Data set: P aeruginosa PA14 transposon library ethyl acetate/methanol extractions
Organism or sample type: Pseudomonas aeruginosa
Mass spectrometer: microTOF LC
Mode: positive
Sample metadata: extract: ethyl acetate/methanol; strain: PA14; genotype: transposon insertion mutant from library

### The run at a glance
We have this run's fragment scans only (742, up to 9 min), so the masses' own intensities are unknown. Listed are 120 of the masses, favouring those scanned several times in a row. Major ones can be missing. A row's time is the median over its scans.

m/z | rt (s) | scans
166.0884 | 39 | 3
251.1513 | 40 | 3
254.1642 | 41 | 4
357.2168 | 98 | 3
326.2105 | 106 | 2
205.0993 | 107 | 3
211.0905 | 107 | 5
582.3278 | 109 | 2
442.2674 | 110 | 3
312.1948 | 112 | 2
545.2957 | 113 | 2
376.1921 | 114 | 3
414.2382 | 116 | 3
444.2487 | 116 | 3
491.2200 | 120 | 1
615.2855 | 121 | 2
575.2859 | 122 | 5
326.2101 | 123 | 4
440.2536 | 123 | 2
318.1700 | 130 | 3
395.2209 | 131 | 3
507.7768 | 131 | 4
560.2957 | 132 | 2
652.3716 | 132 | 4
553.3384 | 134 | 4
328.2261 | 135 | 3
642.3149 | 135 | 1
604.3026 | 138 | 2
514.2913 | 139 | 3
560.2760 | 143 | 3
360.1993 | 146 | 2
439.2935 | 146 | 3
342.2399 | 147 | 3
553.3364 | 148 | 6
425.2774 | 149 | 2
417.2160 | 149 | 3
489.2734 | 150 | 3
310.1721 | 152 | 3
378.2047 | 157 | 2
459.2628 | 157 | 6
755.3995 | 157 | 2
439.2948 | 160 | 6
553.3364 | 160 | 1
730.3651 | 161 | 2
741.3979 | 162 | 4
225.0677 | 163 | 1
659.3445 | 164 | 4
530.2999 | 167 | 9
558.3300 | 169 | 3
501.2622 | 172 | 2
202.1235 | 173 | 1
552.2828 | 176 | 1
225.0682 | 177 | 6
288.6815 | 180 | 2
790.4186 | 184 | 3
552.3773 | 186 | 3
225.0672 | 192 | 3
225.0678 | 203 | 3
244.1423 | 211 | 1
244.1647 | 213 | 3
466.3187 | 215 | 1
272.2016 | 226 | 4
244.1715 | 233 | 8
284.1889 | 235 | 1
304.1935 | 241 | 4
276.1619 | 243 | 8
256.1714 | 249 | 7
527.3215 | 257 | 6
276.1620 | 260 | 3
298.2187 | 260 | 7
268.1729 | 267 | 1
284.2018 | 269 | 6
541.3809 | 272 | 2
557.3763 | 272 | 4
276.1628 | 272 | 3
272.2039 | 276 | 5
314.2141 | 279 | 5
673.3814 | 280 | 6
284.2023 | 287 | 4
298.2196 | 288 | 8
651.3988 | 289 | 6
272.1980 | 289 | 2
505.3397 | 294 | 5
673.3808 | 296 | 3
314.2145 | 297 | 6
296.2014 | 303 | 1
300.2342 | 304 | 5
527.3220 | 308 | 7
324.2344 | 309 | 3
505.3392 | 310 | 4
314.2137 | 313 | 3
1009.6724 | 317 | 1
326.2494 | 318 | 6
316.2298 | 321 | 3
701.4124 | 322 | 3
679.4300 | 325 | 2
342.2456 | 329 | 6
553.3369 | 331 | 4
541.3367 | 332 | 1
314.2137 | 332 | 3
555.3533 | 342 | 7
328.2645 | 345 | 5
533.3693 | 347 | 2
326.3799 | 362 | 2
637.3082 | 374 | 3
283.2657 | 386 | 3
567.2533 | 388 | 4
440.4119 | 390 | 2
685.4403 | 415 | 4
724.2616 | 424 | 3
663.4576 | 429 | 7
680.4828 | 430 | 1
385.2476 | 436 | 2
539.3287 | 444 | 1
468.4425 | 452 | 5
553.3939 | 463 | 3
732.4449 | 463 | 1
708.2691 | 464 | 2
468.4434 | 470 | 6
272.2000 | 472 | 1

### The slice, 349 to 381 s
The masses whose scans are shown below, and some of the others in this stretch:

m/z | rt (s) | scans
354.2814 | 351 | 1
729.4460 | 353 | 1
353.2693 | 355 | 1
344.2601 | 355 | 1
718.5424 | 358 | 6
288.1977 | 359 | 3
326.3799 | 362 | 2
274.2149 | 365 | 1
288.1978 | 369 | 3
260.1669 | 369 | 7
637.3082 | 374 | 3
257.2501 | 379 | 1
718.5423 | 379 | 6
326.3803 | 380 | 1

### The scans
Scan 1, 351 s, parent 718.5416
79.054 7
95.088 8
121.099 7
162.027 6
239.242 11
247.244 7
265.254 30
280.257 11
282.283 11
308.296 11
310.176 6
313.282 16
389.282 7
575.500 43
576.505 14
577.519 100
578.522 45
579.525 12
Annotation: Likely the lipid PE 34:1 (C39H76NO8P, [M+H]+). (p = 0.72).
Peak assignments: 79.054: C6H7+; 121.099: C9H13+; 247.244: C18H31+; 265.254: C18H33O+; 308.296: C20H38NO+; 310.176: C13H29NO5P+; 577.519: C37H69O4+ (C2H8NO4P lost)

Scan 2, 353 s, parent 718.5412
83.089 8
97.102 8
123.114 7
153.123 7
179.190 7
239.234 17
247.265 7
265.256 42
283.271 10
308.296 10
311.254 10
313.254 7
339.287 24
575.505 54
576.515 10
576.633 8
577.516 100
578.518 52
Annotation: Likely the lipid PE 34:1 (C39H76NO8P, [M+H]+). (p = 0.72).
Peak assignments: 97.102: C7H13+; 308.296: C20H38NO+; 311.254: C19H35O3+; 313.254: C22H33O+; 339.287: C21H39O3+; 575.505: C37H67O4+; 577.516: C37H69O4+ (C2H8NO4P lost)

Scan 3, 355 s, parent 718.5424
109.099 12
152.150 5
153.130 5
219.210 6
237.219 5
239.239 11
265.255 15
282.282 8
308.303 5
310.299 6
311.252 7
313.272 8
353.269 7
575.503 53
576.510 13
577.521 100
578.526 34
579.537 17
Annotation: Tentative composition C39H77NO8P+. A better scan would help confirm this. (p = 0.70).
Peak assignments: 219.210: C16H27+; 237.219: C16H29O+; 239.239: C16H31O+; 265.255: C18H33O+; 282.282: C18H36NO+; 313.272: C19H37O3+; 353.269: C21H37O4+; 575.503: C37H67O4+; 576.510: C33H71NO4P+ (C6H6O4 lost); 577.521: C37H69O4+ (C2H8NO4P lost); 579.537: C37H71O4+ (C2H6NO4P lost)

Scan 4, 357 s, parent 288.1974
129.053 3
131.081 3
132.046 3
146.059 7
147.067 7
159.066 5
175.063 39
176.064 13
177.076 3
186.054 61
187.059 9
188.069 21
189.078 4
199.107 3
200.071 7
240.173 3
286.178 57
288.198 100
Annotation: Ion formula C18H26NO2+; adduct and structure open.

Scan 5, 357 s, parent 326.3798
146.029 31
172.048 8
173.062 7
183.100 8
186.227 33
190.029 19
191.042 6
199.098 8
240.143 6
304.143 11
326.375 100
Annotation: Tentative composition C22H48N+.

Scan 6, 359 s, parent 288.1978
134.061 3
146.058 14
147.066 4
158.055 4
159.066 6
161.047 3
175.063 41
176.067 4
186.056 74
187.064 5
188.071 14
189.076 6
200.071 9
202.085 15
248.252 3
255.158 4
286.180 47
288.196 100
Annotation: Ion formula C18H26NO2+; adduct and structure open.

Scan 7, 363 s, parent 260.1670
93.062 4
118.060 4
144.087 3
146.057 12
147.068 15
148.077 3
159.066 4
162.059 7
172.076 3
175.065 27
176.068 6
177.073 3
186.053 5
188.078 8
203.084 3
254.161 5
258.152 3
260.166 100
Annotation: [M+H]+ of C16H21NO2; best candidate, uncertain: 2-heptyl-3-hydroxy-4(1H)-Quinolone, CCCCCCCc1nc2ccccc2c(O)c1O.

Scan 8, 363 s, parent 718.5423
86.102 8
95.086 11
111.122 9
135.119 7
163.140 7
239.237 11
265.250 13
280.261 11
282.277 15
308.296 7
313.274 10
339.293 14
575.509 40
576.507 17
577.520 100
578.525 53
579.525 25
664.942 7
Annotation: Likely the lipid PE 34:1 (C39H76NO8P, [M+H]+). (p = 0.72).
Peak assignments: 95.086: C7H11+; 135.119: C10H15+; 239.237: C16H31O+; 265.250: C18H33O+; 280.261: C18H34NO+; 282.277: C18H36NO+; 308.296: C20H38NO+; 313.274: C19H37O3+; 575.509: C37H67O4+; 576.507: C33H71NO4P+ (C6H6O4 lost); 577.520: C37H69O4+ (C2H8NO4P lost); 578.525: C33H73NO4P+ (C6H4O4 lost)

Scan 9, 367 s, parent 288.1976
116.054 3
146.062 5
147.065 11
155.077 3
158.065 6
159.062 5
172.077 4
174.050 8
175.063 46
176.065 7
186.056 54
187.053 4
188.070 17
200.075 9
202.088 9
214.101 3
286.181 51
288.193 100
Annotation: Probably not a sample metabolite as such: calcium adduct ion, CaC17H30N+. (p = 0.56)

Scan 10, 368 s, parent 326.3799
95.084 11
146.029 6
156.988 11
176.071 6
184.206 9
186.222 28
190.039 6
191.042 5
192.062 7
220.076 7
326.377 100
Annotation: [M]+ of C22H48N; a weak lead is Didecyl-dimethylammonium, CCCCCCCCCC[N+](C)(C)CCCCCCCCCC or something close to it.

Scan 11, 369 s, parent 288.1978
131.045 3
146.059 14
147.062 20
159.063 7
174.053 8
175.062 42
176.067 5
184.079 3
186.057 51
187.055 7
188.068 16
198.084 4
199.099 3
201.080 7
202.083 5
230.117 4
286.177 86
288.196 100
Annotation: Ion formula C18H26NO2+; adduct and structure open.

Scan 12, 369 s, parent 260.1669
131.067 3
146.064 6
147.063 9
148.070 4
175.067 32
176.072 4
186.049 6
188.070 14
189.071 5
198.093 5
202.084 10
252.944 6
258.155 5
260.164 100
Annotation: Tentative composition C16H22NO2+.

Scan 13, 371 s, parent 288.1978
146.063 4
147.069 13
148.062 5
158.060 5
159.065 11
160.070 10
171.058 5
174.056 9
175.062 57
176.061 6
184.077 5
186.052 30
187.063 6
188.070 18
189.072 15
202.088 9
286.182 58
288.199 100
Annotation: Probably not a sample metabolite as such: calcium adduct ion, CaC17H30N+. (p = 0.56)

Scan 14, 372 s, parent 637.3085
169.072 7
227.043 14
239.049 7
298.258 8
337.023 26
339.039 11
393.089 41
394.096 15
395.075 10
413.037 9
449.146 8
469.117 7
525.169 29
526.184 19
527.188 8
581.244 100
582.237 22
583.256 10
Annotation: Tentative composition C23H46N6NaO13+. A better scan would help confirm this. (p = 0.56).
Peak assignments: 469.117: C11H22N6NaO13+ (C12H24 lost); 581.244: C19H38N6NaO13+ (C4H8 lost)

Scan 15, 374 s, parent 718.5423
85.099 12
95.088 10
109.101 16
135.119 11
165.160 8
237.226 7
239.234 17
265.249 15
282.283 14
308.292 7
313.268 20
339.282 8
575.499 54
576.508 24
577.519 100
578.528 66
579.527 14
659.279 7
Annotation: Likely the lipid PE 34:1 (C39H76NO8P, [M+H]+). (p = 0.72).
Peak assignments: 109.101: C8H13+; 239.234: C16H31O+; 308.292: C20H38NO+; 576.508: C33H71NO4P+ (C6H6O4 lost); 577.519: C37H69O4+ (C2H8NO4P lost); 578.528: C33H73NO4P+ (C6H4O4 lost)

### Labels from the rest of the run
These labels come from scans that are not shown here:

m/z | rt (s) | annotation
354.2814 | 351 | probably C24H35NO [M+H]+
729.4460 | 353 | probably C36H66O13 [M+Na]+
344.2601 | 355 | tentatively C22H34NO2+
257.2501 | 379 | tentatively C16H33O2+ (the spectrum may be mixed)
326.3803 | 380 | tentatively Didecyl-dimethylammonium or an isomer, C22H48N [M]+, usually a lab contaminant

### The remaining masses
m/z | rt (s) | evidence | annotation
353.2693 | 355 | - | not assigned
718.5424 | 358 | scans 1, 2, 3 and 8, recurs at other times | likely PE 34:1, C39H76NO8P [M+H]+ (perhaps background, or a peak's tail)
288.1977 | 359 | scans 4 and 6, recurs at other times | probably C18H26NO2+ (perhaps background, or a peak's tail)
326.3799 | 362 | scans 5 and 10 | tentatively Didecyl-dimethylammonium or an isomer, C22H48N [M]+, usually a lab contaminant
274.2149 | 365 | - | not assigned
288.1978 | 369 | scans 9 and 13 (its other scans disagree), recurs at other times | probably a calcium adduct ion (perhaps background, or a peak's tail)
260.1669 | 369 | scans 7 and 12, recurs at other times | tentatively 2-heptyl-3-hydroxy-4(1H)-Quinolone, C16H21NO2 [M+H]+ (perhaps background, or a peak's tail)
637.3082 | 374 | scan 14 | tentatively C23H46N6NaO13+
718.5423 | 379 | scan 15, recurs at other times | likely PE 34:1, C39H76NO8P [M+H]+ (perhaps background, or a peak's tail)